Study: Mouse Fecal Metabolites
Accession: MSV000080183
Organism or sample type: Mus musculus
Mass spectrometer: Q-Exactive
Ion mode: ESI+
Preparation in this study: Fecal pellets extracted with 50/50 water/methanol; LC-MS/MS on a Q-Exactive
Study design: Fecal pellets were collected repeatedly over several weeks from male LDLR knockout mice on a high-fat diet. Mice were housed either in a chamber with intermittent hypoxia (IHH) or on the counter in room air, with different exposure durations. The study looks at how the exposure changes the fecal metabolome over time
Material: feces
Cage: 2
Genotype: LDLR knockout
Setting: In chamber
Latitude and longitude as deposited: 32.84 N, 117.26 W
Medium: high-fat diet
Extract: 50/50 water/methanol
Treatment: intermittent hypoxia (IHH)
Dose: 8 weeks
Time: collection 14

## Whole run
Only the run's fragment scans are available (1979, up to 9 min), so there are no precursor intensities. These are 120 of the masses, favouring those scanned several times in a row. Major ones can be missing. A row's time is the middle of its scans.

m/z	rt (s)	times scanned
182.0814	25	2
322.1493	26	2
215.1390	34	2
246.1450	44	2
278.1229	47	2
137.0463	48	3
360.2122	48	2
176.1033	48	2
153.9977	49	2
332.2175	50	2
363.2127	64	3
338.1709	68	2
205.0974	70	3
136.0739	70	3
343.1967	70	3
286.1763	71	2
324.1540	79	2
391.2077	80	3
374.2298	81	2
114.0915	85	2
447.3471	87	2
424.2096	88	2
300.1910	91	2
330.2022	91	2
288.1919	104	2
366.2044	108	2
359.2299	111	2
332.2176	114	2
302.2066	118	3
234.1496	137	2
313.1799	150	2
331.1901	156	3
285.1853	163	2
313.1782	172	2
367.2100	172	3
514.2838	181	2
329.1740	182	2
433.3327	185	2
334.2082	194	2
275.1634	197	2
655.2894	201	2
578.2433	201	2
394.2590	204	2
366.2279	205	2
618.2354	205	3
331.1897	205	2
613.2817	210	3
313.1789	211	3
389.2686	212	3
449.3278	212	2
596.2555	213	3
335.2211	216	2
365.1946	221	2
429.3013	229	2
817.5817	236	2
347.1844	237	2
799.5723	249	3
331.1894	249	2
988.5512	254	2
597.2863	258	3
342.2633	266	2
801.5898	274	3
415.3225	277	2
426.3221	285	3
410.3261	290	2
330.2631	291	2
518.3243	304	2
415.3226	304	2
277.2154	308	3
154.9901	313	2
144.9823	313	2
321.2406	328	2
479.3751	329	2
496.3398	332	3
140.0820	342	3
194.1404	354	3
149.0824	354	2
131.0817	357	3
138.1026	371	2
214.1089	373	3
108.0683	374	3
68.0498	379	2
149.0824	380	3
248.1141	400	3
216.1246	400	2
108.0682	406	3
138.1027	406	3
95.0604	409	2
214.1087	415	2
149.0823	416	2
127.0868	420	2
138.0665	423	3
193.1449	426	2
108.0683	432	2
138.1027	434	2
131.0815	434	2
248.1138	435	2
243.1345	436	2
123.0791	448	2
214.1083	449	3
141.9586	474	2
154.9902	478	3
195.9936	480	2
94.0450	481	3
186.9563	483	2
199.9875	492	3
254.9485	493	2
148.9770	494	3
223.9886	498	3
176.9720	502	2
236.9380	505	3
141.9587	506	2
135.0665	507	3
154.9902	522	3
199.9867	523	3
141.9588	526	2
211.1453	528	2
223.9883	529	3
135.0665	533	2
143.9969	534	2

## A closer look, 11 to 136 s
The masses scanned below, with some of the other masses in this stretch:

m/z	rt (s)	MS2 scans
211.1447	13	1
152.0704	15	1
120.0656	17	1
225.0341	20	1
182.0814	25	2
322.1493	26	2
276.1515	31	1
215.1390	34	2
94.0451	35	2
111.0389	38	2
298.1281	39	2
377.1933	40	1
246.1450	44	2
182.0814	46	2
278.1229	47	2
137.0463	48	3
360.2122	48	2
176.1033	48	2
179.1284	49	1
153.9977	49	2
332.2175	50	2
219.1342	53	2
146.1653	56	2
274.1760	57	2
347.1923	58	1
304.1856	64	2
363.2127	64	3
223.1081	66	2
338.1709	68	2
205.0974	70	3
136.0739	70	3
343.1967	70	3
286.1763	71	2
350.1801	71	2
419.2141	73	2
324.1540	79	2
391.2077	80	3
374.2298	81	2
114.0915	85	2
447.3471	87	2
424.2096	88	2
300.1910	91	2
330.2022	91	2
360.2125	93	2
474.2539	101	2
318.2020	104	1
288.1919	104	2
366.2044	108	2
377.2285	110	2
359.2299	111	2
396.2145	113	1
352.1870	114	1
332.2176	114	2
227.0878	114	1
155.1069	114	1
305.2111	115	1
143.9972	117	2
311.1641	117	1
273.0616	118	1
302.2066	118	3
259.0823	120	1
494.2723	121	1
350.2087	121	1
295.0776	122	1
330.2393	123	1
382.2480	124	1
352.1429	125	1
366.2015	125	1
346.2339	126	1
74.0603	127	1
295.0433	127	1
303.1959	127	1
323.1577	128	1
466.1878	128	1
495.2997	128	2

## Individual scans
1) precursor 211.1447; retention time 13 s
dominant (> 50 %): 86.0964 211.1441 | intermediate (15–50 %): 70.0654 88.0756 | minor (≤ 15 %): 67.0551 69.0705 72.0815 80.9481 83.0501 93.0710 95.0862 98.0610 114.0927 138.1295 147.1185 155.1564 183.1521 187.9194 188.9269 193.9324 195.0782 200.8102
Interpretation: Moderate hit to Cyclo(proline-leucine), CC(C)CC1N=C(O)C2CCCN2C1=O; C11H18N2O2 as [M+H]+. The formula is firmer than the structure.
Peak assignments: 211.1441 = C11H19N2O2+ (precursor); 114.0927 = C6H12NO+; 98.0610 = C5H8NO+; 86.0964 = C5H12N+; 70.0654 = C4H8N+

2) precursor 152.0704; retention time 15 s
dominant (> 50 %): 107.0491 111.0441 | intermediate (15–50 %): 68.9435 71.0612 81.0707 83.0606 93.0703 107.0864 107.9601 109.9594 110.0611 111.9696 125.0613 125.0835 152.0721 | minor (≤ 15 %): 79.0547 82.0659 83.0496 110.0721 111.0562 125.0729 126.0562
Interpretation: The ion is C8H10NO2+. (p = 0.99).
Peak assignments: 152.0721 = C8H10NO2+ (precursor); 126.0562 = C6H8NO2+; 111.0441 = C6H7O2+; 110.0611 = C6H8NO+; 107.0491 = C7H7O+; 93.0703 = C7H9+; 83.0496 = C5H7O+; 82.0659 = C5H8N+; 81.0707 = C6H9+; 79.0547 = C6H7+

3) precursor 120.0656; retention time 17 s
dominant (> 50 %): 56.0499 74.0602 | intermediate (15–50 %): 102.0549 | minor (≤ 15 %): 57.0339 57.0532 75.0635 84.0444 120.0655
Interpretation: Likely formula C4H9NO3 ([M+H]+, ion C4H10NO3+). (p = 1.00).
Ranked candidates for C4H9NO3 [M+H]+: threonine, CC(O)C(N)C(=O)O 16%; not listed 84%
Peak assignments: 120.0655 = C4H10NO3+ (precursor); 102.0549 = C4H8NO2+; 74.0602 = C3H8NO+; 56.0499 = C3H6N+

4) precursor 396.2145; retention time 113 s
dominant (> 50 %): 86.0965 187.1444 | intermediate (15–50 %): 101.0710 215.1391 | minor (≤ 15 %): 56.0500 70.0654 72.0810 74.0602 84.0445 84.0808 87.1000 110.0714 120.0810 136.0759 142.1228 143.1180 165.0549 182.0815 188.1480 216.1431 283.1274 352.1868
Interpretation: Likely formula C19H29N3O6 ([M+H]+, ion C19H30N3O6+). (p = 1.00).
Ranked candidates for C19H29N3O6 [M+H]+: Leu-Thr-Tyr, CC(C)CC(N)C(=O)NC(C(=O)NC(Cc1ccc(O)cc1)C(=O)O)C(C)O 5%; Thr-Ile-Tyr, CCC(C)C(NC(=O)C(N)C(C)O)C(=O)NC(Cc1ccc(O)cc1)C(=O)O 3%; Ile-Thr-Tyr, CCC(C)C(N)C(=O)NC(C(=O)NC(Cc1ccc(O)cc1)C(=O)O)C(C)O 3%; not listed 89%
Peak assignments: 352.1868 = C17H26N3O5+; 215.1391 = C10H19N2O3+; 187.1444 = C9H19N2O2+; 182.0815 = C9H12NO3+; 165.0549 = C9H9O3+; 143.1180 = C7H15N2O+; 142.1228 = C8H16NO+; 136.0759 = C8H10NO+; 120.0810 = C8H10N+; 110.0714 = C5H8N3+; 101.0710 = C4H9N2O+; 86.0965 = C5H12N+; 84.0445 = C4H6NO+; 74.0602 = C3H8NO+; 72.0810 = C4H10N+; 70.0654 = C4H8N+

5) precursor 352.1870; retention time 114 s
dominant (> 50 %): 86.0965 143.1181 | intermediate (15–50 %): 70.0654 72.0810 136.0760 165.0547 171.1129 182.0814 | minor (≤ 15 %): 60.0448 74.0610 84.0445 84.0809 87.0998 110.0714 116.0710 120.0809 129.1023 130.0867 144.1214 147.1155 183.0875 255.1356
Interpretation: Likely formula C17H25N3O5 ([M+H]+, ion C17H26N3O5+). (p = 0.99).
Ranked candidates for C17H25N3O5 [M+H]+: Gly-Leu-Tyr, CC(C)CC(NC(=O)CN)C(=O)NC(Cc1ccc(O)cc1)C(=O)O 7%; Gly-Ile-Tyr, CCC(C)C(NC(=O)CN)C(=O)NC(Cc1ccc(O)cc1)C(=O)O 6%; Ile-Gly-Tyr, CCC(C)C(N)C(=O)NCC(=O)NC(Cc1ccc(O)cc1)C(=O)O 6%; Leu-Gly-Tyr, CC(C)CC(N)C(=O)NCC(=O)NC(Cc1ccc(O)cc1)C(=O)O 5%; not listed 76%
Peak assignments: 255.1356 = C12H19N2O4+; 182.0814 = C9H12NO3+; 171.1129 = C8H15N2O2+; 165.0547 = C9H9O3+; 147.1155 = C11H15+; 143.1181 = C7H15N2O+; 136.0760 = C8H10NO+; 130.0867 = C6H12NO2+; 129.1023 = C6H13N2O+; 120.0809 = C8H10N+; 116.0710 = C5H10NO2+; 110.0714 = C5H8N3+; 86.0965 = C5H12N+; 84.0809 = C5H10N+; 84.0445 = C4H6NO+; 74.0610 = C3H8NO+; 72.0810 = C4H10N+; 70.0654 = C4H8N+; 60.0448 = C2H6NO+

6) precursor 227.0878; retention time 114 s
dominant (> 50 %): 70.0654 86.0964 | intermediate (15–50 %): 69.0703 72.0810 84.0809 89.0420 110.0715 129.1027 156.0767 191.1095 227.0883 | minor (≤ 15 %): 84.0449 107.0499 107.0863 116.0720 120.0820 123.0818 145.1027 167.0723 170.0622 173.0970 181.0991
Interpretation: By mass alone: 120.0820 C8H10N+, 116.0720 C5H10NO2+, 69.0703 C5H9+.

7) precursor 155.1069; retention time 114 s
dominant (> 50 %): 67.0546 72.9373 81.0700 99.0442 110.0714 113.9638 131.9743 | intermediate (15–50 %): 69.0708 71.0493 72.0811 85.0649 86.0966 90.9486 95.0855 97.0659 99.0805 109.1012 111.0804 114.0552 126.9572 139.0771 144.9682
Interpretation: Losses from the precursor: CH2O2 to 109.1012, C4H8 to 99.0442, C2H4O2 to 95.0855. By mass alone: 109.1012 C8H13+, 97.0659 C6H9O+, 95.0855 C7H11+, 86.0966 C5H12N+, 81.0700 C6H9+, 69.0708 C5H9+, 67.0546 C5H7+.

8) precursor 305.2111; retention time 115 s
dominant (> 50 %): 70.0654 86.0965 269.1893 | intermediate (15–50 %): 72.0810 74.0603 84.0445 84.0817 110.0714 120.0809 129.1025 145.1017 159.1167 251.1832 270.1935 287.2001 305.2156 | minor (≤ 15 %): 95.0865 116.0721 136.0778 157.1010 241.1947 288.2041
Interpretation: Losses from the precursor: H2O to 287.2001, 2 H2O to 269.1893, CH2O2 + H2O to 241.1947. By mass alone: 159.1167 C12H15+, 157.1010 C12H13+, 145.1017 C11H13+, 95.0865 C7H11+, 86.0965 C5H12N+, 84.0817 C5H10N+, 84.0445 C4H6NO+, 74.0603 C3H8NO+, 72.0810 C4H10N+, 70.0654 C4H8N+.

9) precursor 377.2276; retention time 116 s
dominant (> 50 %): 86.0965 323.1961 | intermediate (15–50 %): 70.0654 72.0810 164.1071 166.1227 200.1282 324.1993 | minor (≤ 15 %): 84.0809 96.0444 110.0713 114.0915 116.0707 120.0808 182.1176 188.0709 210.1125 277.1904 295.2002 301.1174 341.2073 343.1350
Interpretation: Likely formula C17H32N2O7 ([M+H]+, ion C17H33N2O7+). (p = 0.89).
Peak assignments: 341.2073 = C17H29N2O5+; 323.1961 = C17H27N2O4+; 295.2002 = C16H27N2O3+; 277.1904 = C16H25N2O2+; 200.1282 = C10H18NO3+; 188.0709 = C11H10NO2+; 182.1176 = C10H16NO2+; 166.1227 = C10H16NO+; 164.1071 = C10H14NO+; 120.0808 = C8H10N+; 116.0707 = C5H10NO2+; 114.0915 = C6H12NO+; 96.0444 = C5H6NO+; 86.0965 = C5H12N+; 84.0809 = C5H10N+; 72.0810 = C4H10N+; 70.0654 = C4H8N+

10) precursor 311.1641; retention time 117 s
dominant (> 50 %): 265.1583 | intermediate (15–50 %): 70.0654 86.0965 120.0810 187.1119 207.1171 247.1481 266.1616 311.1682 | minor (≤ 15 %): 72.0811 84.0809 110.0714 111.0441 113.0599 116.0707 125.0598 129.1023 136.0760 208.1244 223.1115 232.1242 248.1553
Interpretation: Losses from the precursor: CH2O2 to 265.1583, CH2O2 + H2O to 247.1481. By mass alone: 120.0810 C8H10N+, 116.0707 C5H10NO2+, 86.0965 C5H12N+, 84.0809 C5H10N+, 72.0811 C4H10N+, 70.0654 C4H8N+.

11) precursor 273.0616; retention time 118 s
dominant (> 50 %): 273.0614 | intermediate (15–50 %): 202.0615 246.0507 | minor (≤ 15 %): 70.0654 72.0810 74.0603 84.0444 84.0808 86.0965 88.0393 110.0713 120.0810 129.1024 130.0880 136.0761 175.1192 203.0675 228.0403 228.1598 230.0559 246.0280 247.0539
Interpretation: Likely formula C12H8N4O4 ([M+H]+, ion C12H9N4O4+). (p = 0.84).
Ranked candidates for C12H8N4O4 [M+H]+: 5-methyl-[1,3]benzodioxolo[5,6-g]pteridine-7,9-dione, Cn1c2nc(=O)[nH]c(=O)c-2nc2cc3c(cc21)OCO3 10%; 7-methyl-2,4-dioxo-1H-benzo[g]pteridine-8-carboxylic acid, Cc1cc2nc3c(=O)[nH]c(=O)[nH]c3nc2cc1C(=O)O 8%; 8-methyl-2,4-dioxo-1H-benzo[g]pteridine-7-carboxylic acid, Cc1cc2nc3[nH]c(=O)[nH]c(=O)c3nc2cc1C(=O)O 7%; not listed 75%
Peak assignments: 273.0614 = C12H9N4O4+ (precursor); 246.0507 = C11H8N3O4+; 230.0559 = C11H8N3O3+; 228.0403 = C11H6N3O3+; 202.0615 = C10H8N3O2+

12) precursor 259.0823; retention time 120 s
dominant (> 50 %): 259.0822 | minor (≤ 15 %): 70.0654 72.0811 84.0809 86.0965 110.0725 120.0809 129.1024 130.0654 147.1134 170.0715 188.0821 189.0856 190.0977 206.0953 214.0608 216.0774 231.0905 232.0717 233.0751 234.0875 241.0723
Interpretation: Likely formula C12H10N4O3 ([M+H]+, ion C12H11N4O3+). (p = 0.85).
Ranked candidates for C12H10N4O3 [M+H]+: 11-hydroxylumichrome, Cc1cc2nc3[nH]c(=O)[nH]c(=O)c3nc2cc1CO 17%; 8-methoxy-7-methyl-1H-benzo[g]pteridine-2,4-dione, COc1cc2nc3[nH]c(=O)[nH]c(=O)c3nc2cc1C 4%; 8-(hydroxymethyl)-7-methyl-1H-benzo[g]pteridine-2,4-dione, Cc1cc2nc3c(=O)[nH]c(=O)nc-3[nH]c2cc1CO (in silico) 3%; not listed 76%
Peak assignments: 259.0822 = C12H11N4O3+ (precursor); 241.0723 = C12H9N4O2+; 232.0717 = C11H10N3O3+; 216.0774 = C11H10N3O2+; 214.0608 = C11H8N3O2+; 188.0821 = C10H10N3O+; 170.0715 = C10H8N3+; 130.0654 = C9H8N+

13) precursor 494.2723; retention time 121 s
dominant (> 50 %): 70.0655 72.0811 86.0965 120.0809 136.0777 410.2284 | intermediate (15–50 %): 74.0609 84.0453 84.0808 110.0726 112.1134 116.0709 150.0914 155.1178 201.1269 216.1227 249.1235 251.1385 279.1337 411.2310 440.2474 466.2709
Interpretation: By mass alone: 120.0809 C8H10N+, 116.0709 C5H10NO2+, 112.1134 C7H14N+, 86.0965 C5H12N+, 84.0808 C5H10N+, 84.0453 C4H6NO+, 74.0609 C3H8NO+, 72.0811 C4H10N+, 70.0655 C4H8N+.

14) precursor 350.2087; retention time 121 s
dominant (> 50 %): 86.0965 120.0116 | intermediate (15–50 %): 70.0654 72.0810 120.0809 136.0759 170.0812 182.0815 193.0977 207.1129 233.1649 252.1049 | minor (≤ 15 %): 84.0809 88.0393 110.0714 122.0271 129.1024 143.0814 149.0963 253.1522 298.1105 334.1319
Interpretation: The ion is C18H28N3O4+. (p = 1.00).
Peak assignments: 233.1649 = C14H21N2O+; 207.1129 = C11H15N2O2+; 193.0977 = C10H13N2O2+; 182.0815 = C9H12NO3+; 170.0812 = C8H12NO3+; 149.0963 = C10H13O+; 143.0814 = C6H11N2O2+; 136.0759 = C8H10NO+; 129.1024 = C6H13N2O+; 120.0809 = C8H10N+; 110.0714 = C5H8N3+; 88.0393 = C3H6NO2+; 86.0965 = C5H12N+; 84.0809 = C5H10N+; 72.0810 = C4H10N+; 70.0654 = C4H8N+

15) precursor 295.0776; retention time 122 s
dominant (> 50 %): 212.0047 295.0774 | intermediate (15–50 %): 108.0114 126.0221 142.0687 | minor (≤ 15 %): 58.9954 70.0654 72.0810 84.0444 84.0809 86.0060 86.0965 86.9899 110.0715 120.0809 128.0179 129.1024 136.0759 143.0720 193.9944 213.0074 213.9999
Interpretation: Likely formula C10H18N2O4S2 ([M+H]+, ion C10H19N2O4S2+). (p = 0.81).
Ranked candidates for C10H18N2O4S2 [M+H]+: CCC(C)C1=NC(C(=O)NCCS(=O)(=O)O)CS1 48%; not listed 52%
Peak assignments: 295.0774 = C10H19N2O4S2+ (precursor); 213.9999 = C8H8NO2S2+; 212.0047 = C5H10NO4S2+; 193.9944 = C5H8NO3S2+; 142.0687 = C7H12NS+; 126.0221 = C2H8NO3S+; 120.0809 = C8H10N+; 108.0114 = C2H6NO2S+; 86.9899 = C3H3OS+; 86.0965 = C5H12N+; 84.0809 = C5H10N+; 72.0810 = C4H10N+; 70.0654 = C4H8N+; 58.9954 = C2H3S+

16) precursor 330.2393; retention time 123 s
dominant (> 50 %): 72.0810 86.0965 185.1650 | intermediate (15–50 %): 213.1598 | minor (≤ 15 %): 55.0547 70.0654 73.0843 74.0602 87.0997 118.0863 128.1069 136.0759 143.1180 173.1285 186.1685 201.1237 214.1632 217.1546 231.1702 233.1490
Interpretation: Likely formula C16H31N3O4 ([M+H]+, ion C16H32N3O4+). (p = 0.99). Class: Polypeptides.
Ranked candidates for C16H31N3O4 [M+H]+: Leu-Val-Val, CC(C)CC(N)C(=O)NC(C(=O)NC(C(=O)O)C(C)C)C(C)C 11%; Ile-Val-Val, CCC(C)C(N)C(=O)NC(C(=O)NC(C(=O)O)C(C)C)C(C)C 5%; Val-Ile-Val, CCC(C)C(NC(=O)C(N)C(C)C)C(=O)NC(C(=O)O)C(C)C 5%; Val-Leu-Val, CC(C)CC(NC(=O)C(N)C(C)C)C(=O)NC(C(=O)O)C(C)C 3%; not listed 76%
Peak assignments: 231.1702 = C11H23N2O3+; 217.1546 = C10H21N2O3+; 213.1598 = C11H21N2O2+; 201.1237 = C9H17N2O3+; 185.1650 = C10H21N2O+; 173.1285 = C8H17N2O2+; 143.1180 = C7H15N2O+; 86.0965 = C5H12N+; 74.0602 = C3H8NO+; 72.0810 = C4H10N+; 70.0654 = C4H8N+

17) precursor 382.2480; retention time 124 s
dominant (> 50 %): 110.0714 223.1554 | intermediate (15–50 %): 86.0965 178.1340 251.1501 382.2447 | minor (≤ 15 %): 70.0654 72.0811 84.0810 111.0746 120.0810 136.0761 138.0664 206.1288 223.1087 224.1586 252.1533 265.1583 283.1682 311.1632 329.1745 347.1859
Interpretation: Tentatively CCC(C)C(NC(=O)C(Cc1cnc[nH]1)NC(=O)C(N)CC(C)C)C(=O)O or a related isomer (C18H31N5O4, [M+H]+). (p = 0.52).
Peak assignments: 382.2447 = C18H32N5O4+ (precursor); 251.1501 = C12H19N4O2+; 223.1554 = C11H19N4O+; 223.1087 = C11H15N2O3+; 178.1340 = C10H16N3+; 138.0664 = C6H8N3O+; 136.0761 = C8H10NO+; 120.0810 = C8H10N+; 110.0714 = C5H8N3+; 86.0965 = C5H12N+; 84.0810 = C5H10N+; 72.0811 = C4H10N+; 70.0654 = C4H8N+

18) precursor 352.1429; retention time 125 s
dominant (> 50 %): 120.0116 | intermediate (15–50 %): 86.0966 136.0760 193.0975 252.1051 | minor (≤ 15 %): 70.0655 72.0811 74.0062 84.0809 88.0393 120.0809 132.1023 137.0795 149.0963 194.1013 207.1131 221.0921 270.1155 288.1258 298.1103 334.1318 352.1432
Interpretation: Tentative composition C14H26NO7S+. (p = 0.50).
Peak assignments: 352.1432 = C14H26NO7S+ (precursor); 334.1318 = C14H24NO6S+; 298.1103 = C14H20NO4S+; 288.1258 = C13H22NO4S+; 270.1155 = C13H20NO3S+; 252.1051 = C13H18NO2S+; 149.0963 = C10H13O+; 136.0760 = C8H10NO+; 132.1023 = C6H14NO2+; 120.0809 = C8H10N+; 120.0116 = C3H6NO2S+; 88.0393 = C3H6NO2+; 86.0966 = C5H12N+; 84.0809 = C5H10N+; 74.0062 = C2H4NS+; 72.0811 = C4H10N+; 70.0655 = C4H8N+

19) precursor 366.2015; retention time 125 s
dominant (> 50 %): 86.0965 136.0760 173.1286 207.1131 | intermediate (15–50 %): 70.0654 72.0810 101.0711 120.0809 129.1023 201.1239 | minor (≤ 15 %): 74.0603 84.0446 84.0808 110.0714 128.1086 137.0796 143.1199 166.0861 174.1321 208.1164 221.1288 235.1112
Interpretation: Tentatively Thr-Val-Phe, CC(C)C(NC(=O)C(N)C(C)O)C(=O)NC(Cc1ccccc1)C(=O)O or a related isomer (C18H27N3O5, [M+H]+). (p = 0.58).
Peak assignments: 235.1112 = C17H15O+; 221.1288 = C12H17N2O2+; 207.1131 = C11H15N2O2+; 201.1239 = C9H17N2O3+; 173.1286 = C8H17N2O2+; 166.0861 = C9H12NO2+; 136.0760 = C8H10NO+; 129.1023 = C6H13N2O+; 120.0809 = C8H10N+; 110.0714 = C5H8N3+; 101.0711 = C4H9N2O+; 86.0965 = C5H12N+; 84.0808 = C5H10N+; 84.0446 = C4H6NO+; 74.0603 = C3H8NO+; 72.0810 = C4H10N+; 70.0654 = C4H8N+

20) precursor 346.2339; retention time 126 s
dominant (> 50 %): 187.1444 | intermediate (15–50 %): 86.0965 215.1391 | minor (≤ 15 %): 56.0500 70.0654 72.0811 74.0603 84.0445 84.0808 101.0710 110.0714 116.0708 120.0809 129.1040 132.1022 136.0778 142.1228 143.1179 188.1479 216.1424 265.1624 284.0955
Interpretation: Likely formula C16H31N3O5 ([M+H]+, ion C16H32N3O5+). (p = 0.96). Class: Polypeptides.
Ranked candidates for C16H31N3O5 [M+H]+: Thr-Ile-Ile, CCC(C)C(NC(=O)C(NC(=O)C(N)C(C)O)C(C)CC)C(=O)O 13%; Thr-Ile-Leu, CCC(C)C(NC(=O)C(N)C(C)O)C(=O)NC(CC(C)C)C(=O)O 7%; Thr-Leu-Ile, CCC(C)C(NC(=O)C(CC(C)C)NC(=O)C(N)C(C)O)C(=O)O 5%; not listed 75%
Peak assignments: 215.1391 = C10H19N2O3+; 187.1444 = C9H19N2O2+; 143.1179 = C7H15N2O+; 142.1228 = C8H16NO+; 120.0809 = C8H10N+; 110.0714 = C5H8N3+; 101.0710 = C4H9N2O+; 86.0965 = C5H12N+; 84.0808 = C5H10N+; 84.0445 = C4H6NO+; 74.0603 = C3H8NO+; 72.0811 = C4H10N+; 70.0654 = C4H8N+

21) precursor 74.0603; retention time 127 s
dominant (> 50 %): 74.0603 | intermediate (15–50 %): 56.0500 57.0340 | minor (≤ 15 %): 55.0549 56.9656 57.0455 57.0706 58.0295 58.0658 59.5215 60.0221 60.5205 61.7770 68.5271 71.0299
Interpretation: Likely formula C3H7NO ([M+H]+, ion C3H8NO+). (p = 0.99).
Ranked candidates for C3H7NO [M+H]+: Aminoacetone, CC(=O)CN 27%; Propanamide, CCC(N)=O 4%; 3-Aminopropanal, NCCC=O 3%; not listed 66%
Peak assignments: 74.0603 = C3H8NO+ (precursor); 58.0295 = C2H4NO+; 57.0340 = C3H5O+; 56.0500 = C3H6N+

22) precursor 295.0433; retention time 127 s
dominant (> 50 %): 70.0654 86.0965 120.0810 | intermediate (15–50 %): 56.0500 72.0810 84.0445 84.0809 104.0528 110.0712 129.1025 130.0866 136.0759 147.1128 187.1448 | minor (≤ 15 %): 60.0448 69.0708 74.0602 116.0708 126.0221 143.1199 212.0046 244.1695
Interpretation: Tentative composition C12H8N4NaO4+. This ion alone may not settle the call. Some main peaks are unassigned, so the spectrum may be mixed.

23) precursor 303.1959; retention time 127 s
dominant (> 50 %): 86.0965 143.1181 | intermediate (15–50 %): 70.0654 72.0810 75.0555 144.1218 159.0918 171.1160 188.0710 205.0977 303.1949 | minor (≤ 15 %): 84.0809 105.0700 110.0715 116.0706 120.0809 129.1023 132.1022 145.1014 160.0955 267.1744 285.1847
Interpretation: Losses from the precursor: H2O to 285.1847. By mass alone: 145.1014 C11H13+, 105.0700 C8H9+, 86.0965 C5H12N+, 84.0809 C5H10N+, 75.0555 C2H7N2O+, 72.0810 C4H10N+, 70.0654 C4H8N+.

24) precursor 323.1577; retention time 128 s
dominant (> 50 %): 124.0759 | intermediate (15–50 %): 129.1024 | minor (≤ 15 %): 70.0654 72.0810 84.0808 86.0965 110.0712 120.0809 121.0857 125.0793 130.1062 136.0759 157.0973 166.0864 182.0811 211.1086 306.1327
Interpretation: Tentative composition C16H23N2O5+. This scan alone may not settle the call. (p = 0.65).
Peak assignments: 166.0864 = C9H12NO2+; 129.1024 = C6H13N2O+; 124.0759 = C7H10NO+; 120.0809 = C8H10N+; 86.0965 = C5H12N+; 72.0810 = C4H10N+; 70.0654 = C4H8N+

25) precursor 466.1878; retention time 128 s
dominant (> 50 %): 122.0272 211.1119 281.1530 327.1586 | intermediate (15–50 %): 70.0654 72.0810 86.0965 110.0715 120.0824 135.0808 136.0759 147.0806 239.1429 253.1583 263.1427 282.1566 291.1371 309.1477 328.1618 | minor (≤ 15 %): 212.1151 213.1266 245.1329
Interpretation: By mass alone: 86.0965 C5H12N+, 72.0810 C4H10N+, 70.0654 C4H8N+.

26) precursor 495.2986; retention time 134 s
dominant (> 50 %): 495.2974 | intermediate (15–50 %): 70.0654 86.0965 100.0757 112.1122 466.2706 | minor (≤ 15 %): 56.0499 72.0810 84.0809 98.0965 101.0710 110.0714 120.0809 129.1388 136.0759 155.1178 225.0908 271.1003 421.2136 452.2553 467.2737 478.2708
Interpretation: Likely formula C28H38N4O4 ([M+H]+, ion C28H39N4O4+). (p = 0.84).
Ranked candidates for C28H38N4O4 [M+H]+: O=C1CC2NCCCNCCCCN(CCCN1)C(=O)CCc1ccc(O)c(c1)Oc1ccc2cc1 (in silico) 17%; not listed 83%
Peak assignments: 495.2974 = C28H39N4O4+ (precursor); 478.2708 = C28H36N3O4+; 466.2706 = C27H36N3O4+; 452.2553 = C26H34N3O4+; 421.2136 = C25H29N2O4+; 225.0908 = C15H13O2+; 155.1178 = C8H15N2O+; 136.0759 = C8H10NO+; 129.1388 = C7H17N2+; 120.0809 = C8H10N+; 112.1122 = C7H14N+; 110.0714 = C5H8N3+; 101.0710 = C4H9N2O+; 100.0757 = C5H10NO+; 98.0965 = C6H12N+; 86.0965 = C5H12N+; 84.0809 = C5H10N+; 72.0810 = C4H10N+; 70.0654 = C4H8N+; 56.0499 = C3H6N+

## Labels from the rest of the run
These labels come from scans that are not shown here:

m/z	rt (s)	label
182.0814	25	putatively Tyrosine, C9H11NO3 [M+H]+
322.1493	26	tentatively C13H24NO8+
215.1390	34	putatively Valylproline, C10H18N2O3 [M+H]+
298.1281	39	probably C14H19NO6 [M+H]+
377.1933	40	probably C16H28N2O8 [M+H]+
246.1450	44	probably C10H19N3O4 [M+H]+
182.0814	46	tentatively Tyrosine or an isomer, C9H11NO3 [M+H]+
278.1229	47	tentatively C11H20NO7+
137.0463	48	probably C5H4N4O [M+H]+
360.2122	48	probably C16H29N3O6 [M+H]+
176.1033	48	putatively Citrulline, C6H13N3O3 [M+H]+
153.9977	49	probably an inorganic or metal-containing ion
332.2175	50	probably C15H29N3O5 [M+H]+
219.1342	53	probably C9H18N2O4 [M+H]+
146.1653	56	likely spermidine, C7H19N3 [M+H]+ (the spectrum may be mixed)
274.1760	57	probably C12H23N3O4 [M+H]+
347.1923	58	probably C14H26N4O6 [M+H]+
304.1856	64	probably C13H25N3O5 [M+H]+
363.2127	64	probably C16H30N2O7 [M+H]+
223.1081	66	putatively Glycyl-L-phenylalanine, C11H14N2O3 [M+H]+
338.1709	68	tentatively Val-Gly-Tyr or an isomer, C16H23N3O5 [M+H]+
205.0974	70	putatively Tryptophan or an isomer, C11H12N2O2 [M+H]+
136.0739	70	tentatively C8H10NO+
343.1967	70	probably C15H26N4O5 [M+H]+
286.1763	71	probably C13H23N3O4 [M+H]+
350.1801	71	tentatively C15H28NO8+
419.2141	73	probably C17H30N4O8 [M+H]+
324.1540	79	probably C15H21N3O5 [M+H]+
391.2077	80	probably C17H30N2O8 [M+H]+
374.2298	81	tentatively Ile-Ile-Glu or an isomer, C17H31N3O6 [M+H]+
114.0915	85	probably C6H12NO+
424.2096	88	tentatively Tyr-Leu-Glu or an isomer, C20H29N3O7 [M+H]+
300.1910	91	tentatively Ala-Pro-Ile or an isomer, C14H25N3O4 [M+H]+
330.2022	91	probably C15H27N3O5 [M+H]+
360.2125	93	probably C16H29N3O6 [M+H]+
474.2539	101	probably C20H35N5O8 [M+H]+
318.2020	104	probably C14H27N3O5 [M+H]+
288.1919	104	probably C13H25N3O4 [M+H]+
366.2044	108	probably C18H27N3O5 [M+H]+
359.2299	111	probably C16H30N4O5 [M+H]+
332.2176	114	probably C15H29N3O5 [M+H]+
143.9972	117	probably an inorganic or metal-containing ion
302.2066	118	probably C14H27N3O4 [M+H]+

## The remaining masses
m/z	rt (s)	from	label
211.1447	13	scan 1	tentatively Cyclo(proline-leucine) or an isomer, C11H18N2O2 [M+H]+
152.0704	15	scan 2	C8H10NO2+
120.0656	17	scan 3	probably C4H9NO3 [M+H]+
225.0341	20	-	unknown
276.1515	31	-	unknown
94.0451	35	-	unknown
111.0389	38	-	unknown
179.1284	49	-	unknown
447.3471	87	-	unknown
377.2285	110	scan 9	probably C17H32N2O7 [M+H]+
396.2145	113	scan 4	probably C19H29N3O6 [M+H]+
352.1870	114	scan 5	probably C17H25N3O5 [M+H]+
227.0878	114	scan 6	unknown
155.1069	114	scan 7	unknown
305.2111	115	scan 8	unknown
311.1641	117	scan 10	unknown
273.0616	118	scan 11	probably C12H8N4O4 [M+H]+
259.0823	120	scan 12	probably C12H10N4O3 [M+H]+
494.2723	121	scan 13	unknown
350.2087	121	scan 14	C18H28N3O4+
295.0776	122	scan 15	probably C10H18N2O4S2 [M+H]+
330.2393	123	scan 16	probably C16H31N3O4 [M+H]+
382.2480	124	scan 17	tentatively CCC(C)C(NC(=O)C(Cc1cnc[nH]1)NC(=O)C(N)CC(C)C)C(=O)O or an isomer, C18H31N5O4 [M+H]+
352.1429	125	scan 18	tentatively C14H26NO7S+
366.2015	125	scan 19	tentatively Thr-Val-Phe or an isomer, C18H27N3O5 [M+H]+
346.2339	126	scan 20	probably C16H31N3O5 [M+H]+
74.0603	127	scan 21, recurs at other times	probably C3H7NO [M+H]+ (perhaps background, or a peak's tail)
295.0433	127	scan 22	tentatively C12H8N4NaO4+ (the spectrum may be mixed)
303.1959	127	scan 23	unknown
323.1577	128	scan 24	tentatively C16H23N2O5+
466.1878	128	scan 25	unknown
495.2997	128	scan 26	probably C28H38N4O4 [M+H]+